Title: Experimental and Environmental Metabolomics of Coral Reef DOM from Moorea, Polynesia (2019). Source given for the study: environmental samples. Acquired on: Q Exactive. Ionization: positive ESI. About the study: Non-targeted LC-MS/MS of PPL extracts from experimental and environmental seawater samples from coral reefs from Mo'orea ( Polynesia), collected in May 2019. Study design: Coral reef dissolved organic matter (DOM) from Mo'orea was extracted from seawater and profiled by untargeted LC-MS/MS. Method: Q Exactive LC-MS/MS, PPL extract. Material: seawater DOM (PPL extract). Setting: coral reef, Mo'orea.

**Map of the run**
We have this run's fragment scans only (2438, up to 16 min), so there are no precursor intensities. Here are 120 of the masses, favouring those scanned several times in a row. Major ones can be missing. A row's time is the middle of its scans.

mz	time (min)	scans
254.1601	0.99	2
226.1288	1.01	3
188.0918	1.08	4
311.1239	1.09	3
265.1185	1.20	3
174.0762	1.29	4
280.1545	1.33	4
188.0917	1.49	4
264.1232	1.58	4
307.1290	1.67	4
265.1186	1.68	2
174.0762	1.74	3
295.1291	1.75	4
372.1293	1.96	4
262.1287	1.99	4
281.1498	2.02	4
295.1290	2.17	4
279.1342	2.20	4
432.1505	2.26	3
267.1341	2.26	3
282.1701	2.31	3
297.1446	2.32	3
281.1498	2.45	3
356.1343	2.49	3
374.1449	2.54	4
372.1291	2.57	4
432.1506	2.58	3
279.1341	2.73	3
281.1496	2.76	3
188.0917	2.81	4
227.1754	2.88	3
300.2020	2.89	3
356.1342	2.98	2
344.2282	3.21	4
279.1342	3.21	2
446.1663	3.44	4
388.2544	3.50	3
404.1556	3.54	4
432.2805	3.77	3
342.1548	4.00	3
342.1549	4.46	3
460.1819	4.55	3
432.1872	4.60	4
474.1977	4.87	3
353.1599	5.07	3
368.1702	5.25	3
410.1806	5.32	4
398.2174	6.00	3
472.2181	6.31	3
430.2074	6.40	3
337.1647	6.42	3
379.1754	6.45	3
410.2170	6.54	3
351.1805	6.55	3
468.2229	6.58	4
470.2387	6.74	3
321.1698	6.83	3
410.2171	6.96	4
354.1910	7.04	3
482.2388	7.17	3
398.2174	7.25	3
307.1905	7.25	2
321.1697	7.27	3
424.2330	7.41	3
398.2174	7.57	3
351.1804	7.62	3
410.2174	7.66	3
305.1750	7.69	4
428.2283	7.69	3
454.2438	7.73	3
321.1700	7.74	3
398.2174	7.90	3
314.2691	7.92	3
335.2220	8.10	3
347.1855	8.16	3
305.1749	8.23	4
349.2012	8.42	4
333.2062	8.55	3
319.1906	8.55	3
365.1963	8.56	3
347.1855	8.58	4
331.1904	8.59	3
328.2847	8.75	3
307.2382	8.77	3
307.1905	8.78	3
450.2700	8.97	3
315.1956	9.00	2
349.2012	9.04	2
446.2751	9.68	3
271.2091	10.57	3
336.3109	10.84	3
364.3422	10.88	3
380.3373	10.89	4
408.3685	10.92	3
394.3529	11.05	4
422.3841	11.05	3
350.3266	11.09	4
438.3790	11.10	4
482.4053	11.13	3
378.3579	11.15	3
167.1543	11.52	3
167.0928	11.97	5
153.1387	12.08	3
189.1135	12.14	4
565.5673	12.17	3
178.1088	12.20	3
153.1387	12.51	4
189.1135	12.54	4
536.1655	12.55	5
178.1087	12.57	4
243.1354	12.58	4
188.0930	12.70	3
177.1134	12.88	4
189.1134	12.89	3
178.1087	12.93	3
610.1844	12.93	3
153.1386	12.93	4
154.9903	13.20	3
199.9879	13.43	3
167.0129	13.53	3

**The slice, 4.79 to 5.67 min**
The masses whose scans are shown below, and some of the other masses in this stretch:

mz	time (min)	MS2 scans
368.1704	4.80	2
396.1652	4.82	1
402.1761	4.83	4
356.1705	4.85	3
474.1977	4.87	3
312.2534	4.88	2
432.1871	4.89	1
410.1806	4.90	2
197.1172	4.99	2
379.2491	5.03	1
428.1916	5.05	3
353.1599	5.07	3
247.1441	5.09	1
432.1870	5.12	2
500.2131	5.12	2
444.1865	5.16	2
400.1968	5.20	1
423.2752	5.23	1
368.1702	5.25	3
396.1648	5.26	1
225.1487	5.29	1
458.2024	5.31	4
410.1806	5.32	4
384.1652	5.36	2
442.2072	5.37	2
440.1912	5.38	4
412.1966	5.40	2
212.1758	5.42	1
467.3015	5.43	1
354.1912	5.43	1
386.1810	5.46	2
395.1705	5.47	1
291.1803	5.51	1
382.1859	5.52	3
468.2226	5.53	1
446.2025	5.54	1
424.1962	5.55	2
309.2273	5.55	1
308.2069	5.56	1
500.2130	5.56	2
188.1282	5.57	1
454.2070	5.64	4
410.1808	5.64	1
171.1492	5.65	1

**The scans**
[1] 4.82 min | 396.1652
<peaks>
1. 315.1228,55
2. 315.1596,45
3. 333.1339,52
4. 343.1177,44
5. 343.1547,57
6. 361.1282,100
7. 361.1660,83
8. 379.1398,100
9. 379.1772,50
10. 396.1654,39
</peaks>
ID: Ion formula C19H26NO8+; adduct and structure open. Confidence 0.99.
Assigned peaks: 396.1654: C19H26NO8+ precursor | 379.1398: C19H23O8+ (NH3 lost) | 361.1282: C19H21O7+ (H2O + NH3 lost) | 343.1177: C19H19O6+ (2 H2O + NH3 lost) | 333.1339: C18H21O6+ (CH5NO2 lost) | 315.1228: C18H19O5+

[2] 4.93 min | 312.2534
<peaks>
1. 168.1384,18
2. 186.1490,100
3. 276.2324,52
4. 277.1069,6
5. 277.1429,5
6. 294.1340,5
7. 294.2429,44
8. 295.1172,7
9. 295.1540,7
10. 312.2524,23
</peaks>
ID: C18H34NO3+; most likely C18H33NO3 as [M+H]+. No structure assigned. Confidence 0.77.
Assigned peaks: 312.2524: C18H34NO3+ precursor | 294.2429: C18H32NO2+ (H2O lost) | 276.2324: C18H30NO+ (2 H2O lost) | 186.1490: C10H20NO2+ | 168.1384: C10H18NO+

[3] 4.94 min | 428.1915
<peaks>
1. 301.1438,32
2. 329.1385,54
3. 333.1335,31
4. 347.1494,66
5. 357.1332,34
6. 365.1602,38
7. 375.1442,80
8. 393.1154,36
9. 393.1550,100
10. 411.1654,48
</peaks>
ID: C20H30NO9+; most likely C20H26O9 as [M+NH4]+. No structure assigned. Confidence 0.99.
Assigned peaks: 411.1654: C20H27O9+ (NH3 lost) | 393.1550: C20H25O8+ (H2O + NH3 lost) | 375.1442: C20H23O7+ (2 H2O + NH3 lost) | 365.1602: C19H25O7+ (CH5NO2 lost) | 357.1332: C20H21O6+ | 347.1494: C19H23O6+ | 333.1335: C18H21O6+ | 329.1385: C19H21O5+ | 301.1438: C18H21O4+

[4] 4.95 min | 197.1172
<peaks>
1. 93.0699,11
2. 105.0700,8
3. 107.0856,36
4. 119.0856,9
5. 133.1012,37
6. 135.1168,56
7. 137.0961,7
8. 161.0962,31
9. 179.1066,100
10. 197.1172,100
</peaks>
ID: Loliolide, C11H16O3, [M+H]+, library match (level 2). SMILES O=C1C=C2C(C)(C)CC(O)CC2(C)O1. Belongs to Organoheterocyclic compounds > Benzofurans.
Assigned peaks: 197.1172: C11H17O3+ precursor | 179.1066: C11H15O2+ (H2O lost) | 161.0962: C11H13O+ (2 H2O lost) | 137.0961: C9H13O+ (C2H4O2 lost) | 135.1168: C10H15+ (CH2O3 lost) | 133.1012: C10H13+ (CH2O2 + H2O lost) | 119.0856: C9H11+ (C2H6O3 lost) | 107.0856: C8H11+ (C3H6O3 lost) | 105.0700: C8H9+ (C3H8O3 lost) | 93.0699: C7H9+

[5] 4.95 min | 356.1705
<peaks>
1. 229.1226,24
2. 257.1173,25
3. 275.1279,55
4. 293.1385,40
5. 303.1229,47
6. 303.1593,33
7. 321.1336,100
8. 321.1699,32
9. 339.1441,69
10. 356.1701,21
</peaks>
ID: Ion formula C17H26NO7+; adduct and structure open. Confidence 1.00.
Assigned peaks: 356.1701: C17H26NO7+ precursor | 339.1441: C17H23O7+ (NH3 lost) | 321.1336: C17H21O6+ (H2O + NH3 lost) | 303.1229: C17H19O5+ (2 H2O + NH3 lost) | 293.1385: C16H21O5+ (CH5NO2 lost) | 275.1279: C16H19O4+ | 257.1173: C16H17O3+ | 229.1226: C15H17O2+

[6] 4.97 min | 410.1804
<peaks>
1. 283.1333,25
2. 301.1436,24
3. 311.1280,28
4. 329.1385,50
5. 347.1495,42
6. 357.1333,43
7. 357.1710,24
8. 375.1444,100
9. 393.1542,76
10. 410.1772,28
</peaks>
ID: C20H28NO8+; most likely C20H24O8 as [M+NH4]+. No structure assigned. Confidence 0.97.
Assigned peaks: 410.1772: C20H28NO8+ precursor | 393.1542: C20H25O8+ (NH3 lost) | 375.1444: C20H23O7+ (H2O + NH3 lost) | 357.1333: C20H21O6+ (2 H2O + NH3 lost) | 347.1495: C19H23O6+ (CH5NO2 lost) | 329.1385: C19H21O5+ | 311.1280: C19H19O4+ | 301.1436: C18H21O4+ | 283.1333: C18H19O3+

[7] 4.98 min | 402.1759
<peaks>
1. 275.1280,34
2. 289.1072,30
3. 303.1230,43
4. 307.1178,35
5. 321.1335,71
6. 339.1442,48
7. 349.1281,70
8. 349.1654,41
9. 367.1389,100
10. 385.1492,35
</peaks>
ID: C18H28NO9+; most likely C18H24O9 as [M+NH4]+. No structure assigned. Confidence 0.97.
Assigned peaks: 385.1492: C18H25O9+ (NH3 lost) | 367.1389: C18H23O8+ (H2O + NH3 lost) | 349.1281: C18H21O7+ (2 H2O + NH3 lost) | 339.1442: C17H23O7+ (CH5NO2 lost) | 321.1335: C17H21O6+ | 307.1178: C16H19O6+ | 303.1230: C17H19O5+ | 289.1072: C16H17O5+ | 275.1280: C16H19O4+

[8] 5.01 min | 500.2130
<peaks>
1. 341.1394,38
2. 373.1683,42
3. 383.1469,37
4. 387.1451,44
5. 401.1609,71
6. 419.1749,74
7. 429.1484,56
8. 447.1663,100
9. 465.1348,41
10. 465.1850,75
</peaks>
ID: C23H34NO11+; most likely C23H30O11 as [M+NH4]+. No structure assigned. Confidence 0.92.
Possible structures for C23H30O11 [M+NH4]+ (probability): COC(=O)C12OCC34C(CC5C(C)CC(=O)C(O)C5(C)C3C(O)C1O)OC(=O)C(OC(C)=O)C24: 12% | C=C(C)C1CC2OC(=O)C(OC(C)=O)C3C4(C(=O)OC)OCC23C(C(O)C4O)C1(C)CC(=O)O: 3% | something else: 85%
Assigned peaks: 447.1663: C23H27O9+ (2 H2O + NH3 lost) | 401.1609: C22H25O7+ | 387.1451: C21H23O7+ | 341.1394: C20H21O5+

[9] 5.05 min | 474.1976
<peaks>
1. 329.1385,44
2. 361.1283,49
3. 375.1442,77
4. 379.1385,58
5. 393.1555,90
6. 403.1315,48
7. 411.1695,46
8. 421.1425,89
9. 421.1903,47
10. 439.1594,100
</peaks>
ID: Ion formula C21H32NO11+; adduct and structure open. Confidence 0.95.
Assigned peaks: 439.1594: C21H27O10+ (H2O + NH3 lost) | 393.1555: C20H25O8+ | 379.1385: C19H23O8+ | 375.1442: C20H23O7+ | 361.1283: C19H21O7+ | 329.1385: C19H21O5+

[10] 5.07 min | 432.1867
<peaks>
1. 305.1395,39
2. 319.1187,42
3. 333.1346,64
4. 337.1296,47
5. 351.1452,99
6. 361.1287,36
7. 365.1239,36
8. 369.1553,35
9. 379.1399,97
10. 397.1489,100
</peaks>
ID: C19H30NO10+; most likely C19H26O10 as [M+NH4]+. No structure assigned. Confidence 0.92.
Assigned peaks: 397.1489: C19H25O9+ (H2O + NH3 lost) | 379.1399: C19H23O8+ (2 H2O + NH3 lost) | 369.1553: C18H25O8+ (CH5NO2 lost) | 365.1239: C18H21O8+ | 361.1287: C19H21O7+ | 319.1187: C17H19O6+ | 305.1395: C17H21O5+

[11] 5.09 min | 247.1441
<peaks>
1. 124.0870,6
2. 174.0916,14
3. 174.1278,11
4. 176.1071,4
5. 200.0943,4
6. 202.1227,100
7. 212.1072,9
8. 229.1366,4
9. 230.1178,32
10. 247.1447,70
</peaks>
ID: Ion formula C14H19N2O2+; adduct and structure open. Confidence 1.00.
Assigned peaks: 247.1447: C14H19N2O2+ precursor | 230.1178: C14H16NO2+ (NH3 lost) | 212.1072: C14H14NO+ (H2O + NH3 lost) | 202.1227: C13H16NO+ (CH3NO lost) | 174.1278: C12H16N+ (C2H3NO2 lost) | 174.0916: C11H12NO+ (C3H7NO lost)

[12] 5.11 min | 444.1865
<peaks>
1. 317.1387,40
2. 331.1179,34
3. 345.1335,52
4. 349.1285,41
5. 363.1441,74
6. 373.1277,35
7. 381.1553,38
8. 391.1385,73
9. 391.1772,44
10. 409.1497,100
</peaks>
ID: C20H30NO10+; most likely C20H26O10 as [M+NH4]+. No structure assigned. Confidence 0.97.
Assigned peaks: 409.1497: C20H25O9+ (H2O + NH3 lost) | 391.1385: C20H23O8+ (2 H2O + NH3 lost) | 381.1553: C19H25O8+ (CH5NO2 lost) | 373.1277: C20H21O7+ | 363.1441: C19H23O7+ | 349.1285: C18H21O7+ | 345.1335: C19H21O6+ | 331.1179: C18H19O6+ | 317.1387: C18H21O5+

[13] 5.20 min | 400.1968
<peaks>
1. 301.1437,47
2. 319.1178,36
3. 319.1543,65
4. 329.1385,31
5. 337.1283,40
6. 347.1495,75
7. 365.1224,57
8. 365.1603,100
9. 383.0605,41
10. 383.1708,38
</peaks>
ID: C19H30NO8+; most likely C19H26O8 as [M+NH4]+. No structure assigned. Confidence 0.99.
Assigned peaks: 383.1708: C19H27O8+ (NH3 lost) | 365.1603: C19H25O7+ (H2O + NH3 lost) | 347.1495: C19H23O6+ (2 H2O + NH3 lost) | 337.1283: C17H21O7+ | 329.1385: C19H21O5+ | 319.1543: C18H23O5+ | 319.1178: C17H19O6+ | 301.1437: C18H21O4+

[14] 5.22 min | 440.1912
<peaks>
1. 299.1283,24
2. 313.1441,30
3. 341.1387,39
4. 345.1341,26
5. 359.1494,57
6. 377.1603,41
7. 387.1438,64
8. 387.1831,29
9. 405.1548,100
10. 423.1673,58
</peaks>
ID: C21H30NO9+; most likely C21H26O9 as [M+NH4]+. No structure assigned. Confidence 0.99.
Assigned peaks: 405.1548: C21H25O8+ (H2O + NH3 lost) | 387.1438: C21H23O7+ (2 H2O + NH3 lost) | 377.1603: C20H25O7+ (CH5NO2 lost) | 359.1494: C20H23O6+ | 345.1341: C19H21O6+ | 341.1387: C20H21O5+ | 313.1441: C19H21O4+ | 299.1283: C18H19O4+

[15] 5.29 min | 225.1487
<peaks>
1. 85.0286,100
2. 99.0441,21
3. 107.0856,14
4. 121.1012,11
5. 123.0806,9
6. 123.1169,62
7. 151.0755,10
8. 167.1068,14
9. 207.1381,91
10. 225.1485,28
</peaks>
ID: Ion formula C13H21O3+; adduct and structure open. Confidence 1.00.
Assigned peaks: 225.1485: C13H21O3+ precursor | 207.1381: C13H19O2+ (H2O lost) | 167.1068: C10H15O2+ (C3H6O lost) | 151.0755: C9H11O2+ (C4H10O lost) | 123.1169: C9H15+ | 123.0806: C8H11O+ | 121.1012: C9H13+ | 107.0856: C8H11+ | 99.0441: C5H7O2+ | 85.0286: C4H5O2+

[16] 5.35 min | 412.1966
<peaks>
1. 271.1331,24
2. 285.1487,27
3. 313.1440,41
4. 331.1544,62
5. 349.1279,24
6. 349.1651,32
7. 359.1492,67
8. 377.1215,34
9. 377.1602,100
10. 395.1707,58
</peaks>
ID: C20H30NO8+; most likely C20H26O8 as [M+NH4]+. No structure assigned. Confidence 0.97.
Assigned peaks: 395.1707: C20H27O8+ (NH3 lost) | 377.1602: C20H25O7+ (H2O + NH3 lost) | 359.1492: C20H23O6+ (2 H2O + NH3 lost) | 349.1651: C19H25O6+ (CH5NO2 lost) | 349.1279: C18H21O7+ | 331.1544: C19H23O5+ | 313.1440: C19H21O4+ | 285.1487: C18H21O3+ | 271.1331: C17H19O3+

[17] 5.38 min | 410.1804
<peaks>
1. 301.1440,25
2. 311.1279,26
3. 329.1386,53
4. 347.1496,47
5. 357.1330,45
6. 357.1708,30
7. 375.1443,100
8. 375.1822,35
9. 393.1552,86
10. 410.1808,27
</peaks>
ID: C20H28NO8+; most likely C20H24O8 as [M+NH4]+. No structure assigned. Confidence 0.97.
Assigned peaks: 410.1808: C20H28NO8+ precursor | 393.1552: C20H25O8+ (NH3 lost) | 375.1443: C20H23O7+ (H2O + NH3 lost) | 357.1330: C20H21O6+ (2 H2O + NH3 lost) | 347.1496: C19H23O6+ (CH5NO2 lost) | 329.1386: C19H21O5+ | 311.1279: C19H19O4+ | 301.1440: C18H21O4+

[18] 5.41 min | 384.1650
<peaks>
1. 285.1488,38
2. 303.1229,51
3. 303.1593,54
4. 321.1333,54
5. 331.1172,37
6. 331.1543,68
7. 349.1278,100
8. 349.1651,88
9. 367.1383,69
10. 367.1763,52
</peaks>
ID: C18H26NO8+; most likely C18H22O8 as [M+NH4]+. No structure assigned. Confidence 0.96.
Assigned peaks: 367.1383: C18H23O8+ (NH3 lost) | 349.1278: C18H21O7+ (H2O + NH3 lost) | 331.1172: C18H19O6+ (2 H2O + NH3 lost) | 321.1333: C17H21O6+ (CH5NO2 lost) | 303.1229: C17H19O5+

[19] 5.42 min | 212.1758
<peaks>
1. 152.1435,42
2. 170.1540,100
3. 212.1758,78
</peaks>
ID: C11H22N3O+; most likely C11H21N3O as [M+H]+. No structure assigned. Confidence 0.79.
Possible structures for C11H21N3O [M+H]+ (probability): 6-epi-monanchorin, CCCCCC1OC2CCC1NC(=N)N2: 10% | something else: 90%
Assigned peaks: 212.1758: C11H22N3O+ precursor | 170.1540: C10H20NO+ (CH2N2 lost) | 152.1435: C10H18N+ (CH4N2O lost)

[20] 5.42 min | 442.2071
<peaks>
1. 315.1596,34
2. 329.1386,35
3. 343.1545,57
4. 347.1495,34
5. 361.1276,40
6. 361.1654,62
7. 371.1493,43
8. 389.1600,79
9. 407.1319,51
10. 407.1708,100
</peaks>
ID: C21H32NO9+; most likely C21H28O9 as [M+NH4]+. No structure assigned. Confidence 0.98.
Assigned peaks: 407.1708: C21H27O8+ (H2O + NH3 lost) | 389.1600: C21H25O7+ (2 H2O + NH3 lost) | 371.1493: C21H23O6+ | 361.1654: C20H25O6+ | 361.1276: C19H21O7+ | 347.1495: C19H23O6+ | 343.1545: C20H23O5+ | 329.1386: C19H21O5+ | 315.1596: C19H23O4+

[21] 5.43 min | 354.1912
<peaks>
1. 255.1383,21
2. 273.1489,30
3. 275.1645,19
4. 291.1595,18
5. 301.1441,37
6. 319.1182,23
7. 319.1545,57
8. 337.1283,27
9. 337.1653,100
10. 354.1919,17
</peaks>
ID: C18H28NO6+; most likely C18H24O6 as [M+NH4]+. No structure assigned. Confidence 0.97.
Assigned peaks: 354.1919: C18H28NO6+ precursor | 337.1653: C18H25O6+ (NH3 lost) | 319.1545: C18H23O5+ (H2O + NH3 lost) | 301.1441: C18H21O4+ (2 H2O + NH3 lost) | 291.1595: C17H23O4+ (CH5NO2 lost) | 275.1645: C17H23O3+ (CH5NO3 lost) | 273.1489: C17H21O3+ | 255.1383: C17H19O2+

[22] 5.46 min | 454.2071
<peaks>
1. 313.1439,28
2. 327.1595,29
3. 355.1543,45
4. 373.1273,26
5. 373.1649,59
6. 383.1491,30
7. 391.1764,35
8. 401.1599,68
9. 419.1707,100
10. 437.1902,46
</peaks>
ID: C22H32NO9+; most likely C22H28O9 as [M+NH4]+. No structure assigned. Confidence 0.96. Class: Prenol lipids.
Assigned peaks: 419.1707: C22H27O8+ (H2O + NH3 lost) | 401.1599: C22H25O7+ (2 H2O + NH3 lost) | 391.1764: C21H27O7+ (CH5NO2 lost) | 383.1491: C22H23O6+ | 373.1649: C21H25O6+ | 355.1543: C21H23O5+ | 327.1595: C20H23O4+ | 313.1439: C19H21O4+

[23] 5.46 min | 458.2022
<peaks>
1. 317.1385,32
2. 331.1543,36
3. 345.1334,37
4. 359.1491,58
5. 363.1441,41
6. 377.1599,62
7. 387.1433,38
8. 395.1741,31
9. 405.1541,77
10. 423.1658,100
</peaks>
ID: C21H32NO10+; most likely C21H28O10 as [M+NH4]+. No structure assigned. Confidence 0.98.
Assigned peaks: 423.1658: C21H27O9+ (H2O + NH3 lost) | 405.1541: C21H25O8+ (2 H2O + NH3 lost) | 387.1433: C21H23O7+ | 377.1599: C20H25O7+ | 363.1441: C19H23O7+ | 359.1491: C20H23O6+ | 345.1334: C19H21O6+ | 331.1543: C19H23O5+ | 317.1385: C18H21O5+

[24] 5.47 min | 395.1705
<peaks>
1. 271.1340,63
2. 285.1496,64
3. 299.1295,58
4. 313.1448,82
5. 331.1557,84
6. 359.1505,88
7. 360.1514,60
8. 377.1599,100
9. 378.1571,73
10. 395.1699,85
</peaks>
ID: C20H27O8+; most likely C20H26O8 as [M+H]+. No structure assigned. Confidence 0.93. Class: Prenol lipids.
Assigned peaks: 395.1699: C20H27O8+ precursor | 377.1599: C20H25O7+ (H2O lost) | 285.1496: C18H21O3+ | 271.1340: C17H19O3+

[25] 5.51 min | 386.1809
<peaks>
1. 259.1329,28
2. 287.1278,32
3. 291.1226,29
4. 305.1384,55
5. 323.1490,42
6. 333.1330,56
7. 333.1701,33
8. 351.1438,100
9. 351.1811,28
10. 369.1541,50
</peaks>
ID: C18H28NO8+; most likely C18H24O8 as [M+NH4]+. No structure assigned. Confidence 0.98.
Assigned peaks: 369.1541: C18H25O8+ (NH3 lost) | 351.1438: C18H23O7+ (H2O + NH3 lost) | 333.1330: C18H21O6+ (2 H2O + NH3 lost) | 323.1490: C17H23O6+ (CH5NO2 lost) | 305.1384: C17H21O5+ | 291.1226: C16H19O5+ | 287.1278: C17H19O4+ | 259.1329: C16H19O3+

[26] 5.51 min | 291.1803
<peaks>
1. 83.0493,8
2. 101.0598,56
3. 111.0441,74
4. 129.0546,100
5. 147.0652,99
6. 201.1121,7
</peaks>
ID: C14H27O6+; most likely C14H26O6 as [M+H]+. No structure assigned. Confidence 0.99. Class: Fatty Acyls.
Assigned peaks: 201.1121: C10H17O4+ (C4H10O2 lost) | 147.0652: C6H11O4+ | 129.0546: C6H9O3+ | 111.0441: C6H7O2+ | 101.0598: C5H9O2+ | 83.0493: C5H7O+

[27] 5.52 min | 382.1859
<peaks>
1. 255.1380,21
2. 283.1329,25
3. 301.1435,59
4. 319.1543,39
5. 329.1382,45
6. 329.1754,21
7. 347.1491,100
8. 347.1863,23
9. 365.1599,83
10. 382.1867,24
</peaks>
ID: C19H28NO7+; most likely C19H24O7 as [M+NH4]+. No structure assigned. Confidence 0.98.
Assigned peaks: 382.1867: C19H28NO7+ precursor | 365.1599: C19H25O7+ (NH3 lost) | 347.1491: C19H23O6+ (H2O + NH3 lost) | 329.1382: C19H21O5+ (2 H2O + NH3 lost) | 319.1543: C18H23O5+ (CH5NO2 lost) | 301.1435: C18H21O4+ | 283.1329: C18H19O3+ | 255.1380: C17H19O2+

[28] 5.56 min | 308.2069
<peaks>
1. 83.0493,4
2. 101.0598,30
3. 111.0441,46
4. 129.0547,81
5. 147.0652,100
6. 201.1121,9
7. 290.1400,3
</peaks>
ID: Appears at about the same time as scan 26, and together they fit one molecule, C14H26O6, as [M+H]+ there and [M+NH4]+ here. The ion is then C14H30NO6+.
Possible structures for C14H26O6 [M+NH4]+ (probability): AA-BD2 linear, O=C(CCCCC(=O)OCCCCO)OCCCCO: 8% | bis(1-hydroxybutyl) hexanedioate, CCCC(O)OC(=O)CCCCC(=O)OC(O)CCC: 5% | something else: 87%
Assigned peaks: 147.0652: C6H11O4+ | 129.0547: C6H9O3+ | 111.0441: C6H7O2+ | 101.0598: C5H9O2+ | 83.0493: C5H7O+

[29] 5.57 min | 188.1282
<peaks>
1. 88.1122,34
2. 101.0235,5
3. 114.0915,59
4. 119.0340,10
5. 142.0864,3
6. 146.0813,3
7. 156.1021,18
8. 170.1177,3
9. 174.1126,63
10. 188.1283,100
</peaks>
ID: C9H18NO3+; most likely C9H17NO3 as [M+H]+. No structure assigned. Confidence 0.93.
Possible structures for C9H17NO3 [M+H]+ (probability): methyl 3-(3-methylbutylamino)-3-oxopropanoate, COC(=O)CC(=O)NCCC(C)C: 11% | something else: 89%
Assigned peaks: 188.1283: C9H18NO3+ precursor | 174.1126: C8H16NO3+ (CH2 lost) | 170.1177: C9H16NO2+ (H2O lost) | 156.1021: C8H14NO2+ (CH4O lost) | 146.0813: C6H12NO3+ (C3H6 lost) | 142.0864: C7H12NO2+ (C2H6O lost) | 114.0915: C6H12NO+ (C3H6O2 lost) | 101.0235: C4H5O3+ (C5H13N lost) | 88.1122: C5H14N+

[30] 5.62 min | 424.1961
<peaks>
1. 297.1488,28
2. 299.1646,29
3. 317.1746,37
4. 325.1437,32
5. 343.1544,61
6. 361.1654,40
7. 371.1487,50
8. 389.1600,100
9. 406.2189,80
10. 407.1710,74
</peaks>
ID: C21H30NO8+; most likely C21H26O8 as [M+NH4]+. No structure assigned. Confidence 0.94.
Assigned peaks: 407.1710: C21H27O8+ (NH3 lost) | 389.1600: C21H25O7+ (H2O + NH3 lost) | 371.1487: C21H23O6+ (2 H2O + NH3 lost) | 361.1654: C20H25O6+ (CH5NO2 lost) | 343.1544: C20H23O5+ | 325.1437: C20H21O4+ | 317.1746: C19H25O4+ | 299.1646: C19H23O3+ | 297.1488: C19H21O3+

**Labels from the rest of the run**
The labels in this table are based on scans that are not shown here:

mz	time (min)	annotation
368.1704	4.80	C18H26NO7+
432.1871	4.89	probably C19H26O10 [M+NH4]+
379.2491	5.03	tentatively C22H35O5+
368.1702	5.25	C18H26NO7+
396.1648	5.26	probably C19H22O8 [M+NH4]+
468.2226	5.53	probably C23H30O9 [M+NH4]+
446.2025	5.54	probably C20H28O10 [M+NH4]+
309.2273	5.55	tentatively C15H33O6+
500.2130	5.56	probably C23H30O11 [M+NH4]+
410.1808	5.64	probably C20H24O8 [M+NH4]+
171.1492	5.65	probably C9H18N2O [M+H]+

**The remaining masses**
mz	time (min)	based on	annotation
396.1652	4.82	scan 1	C19H26NO8+
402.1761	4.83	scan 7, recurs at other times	probably C18H24O9 [M+NH4]+ (perhaps background, or a peak's tail)
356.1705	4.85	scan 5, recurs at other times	C17H26NO7+ (perhaps background, or a peak's tail)
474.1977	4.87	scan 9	C21H32NO11+
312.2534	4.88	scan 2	probably C18H33NO3 [M+H]+
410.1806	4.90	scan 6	probably C20H24O8 [M+NH4]+
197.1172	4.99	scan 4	putatively Loliolide, C11H16O3 [M+H]+
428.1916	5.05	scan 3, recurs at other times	probably C20H26O9 [M+NH4]+ (perhaps background, or a peak's tail)
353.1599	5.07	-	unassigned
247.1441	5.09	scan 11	C14H19N2O2+
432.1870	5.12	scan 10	probably C19H26O10 [M+NH4]+
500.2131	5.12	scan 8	probably C23H30O11 [M+NH4]+
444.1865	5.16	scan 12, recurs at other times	probably C20H26O10 [M+NH4]+ (perhaps background, or a peak's tail)
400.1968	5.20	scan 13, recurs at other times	probably C19H26O8 [M+NH4]+ (perhaps background, or a peak's tail)
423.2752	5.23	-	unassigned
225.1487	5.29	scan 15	C13H21O3+
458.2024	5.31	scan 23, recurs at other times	probably C21H28O10 [M+NH4]+ (perhaps background, or a peak's tail)
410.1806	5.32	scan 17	probably C20H24O8 [M+NH4]+
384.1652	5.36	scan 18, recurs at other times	probably C18H22O8 [M+NH4]+ (perhaps background, or a peak's tail)
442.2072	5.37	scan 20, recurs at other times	probably C21H28O9 [M+NH4]+ (perhaps background, or a peak's tail)
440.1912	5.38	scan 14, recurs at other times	probably C21H26O9 [M+NH4]+ (perhaps background, or a peak's tail)
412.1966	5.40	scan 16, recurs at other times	probably C20H26O8 [M+NH4]+ (perhaps background, or a peak's tail)
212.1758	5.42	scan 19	probably C11H21N3O [M+H]+
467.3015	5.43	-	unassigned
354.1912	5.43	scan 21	probably C18H24O6 [M+NH4]+
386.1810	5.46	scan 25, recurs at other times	probably C18H24O8 [M+NH4]+ (perhaps background, or a peak's tail)
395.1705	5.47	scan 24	probably C20H26O8 [M+H]+
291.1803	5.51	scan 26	probably C14H26O6 [M+H]+
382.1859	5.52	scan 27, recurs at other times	probably C19H24O7 [M+NH4]+ (perhaps background, or a peak's tail)
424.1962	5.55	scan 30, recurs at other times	probably C21H26O8 [M+NH4]+ (perhaps background, or a peak's tail)
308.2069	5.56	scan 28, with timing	probably [M+NH4]+ of the molecule that gives 291.1803 (C14H26O6)
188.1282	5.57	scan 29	probably C9H17NO3 [M+H]+
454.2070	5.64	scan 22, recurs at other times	probably C22H28O9 [M+NH4]+ (perhaps background, or a peak's tail)

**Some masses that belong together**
- At 5.51 min, 2 masses probably come from one molecule, C14H26O6: 291.1803 [M+H]+ and 308.2069 [M+NH4]+.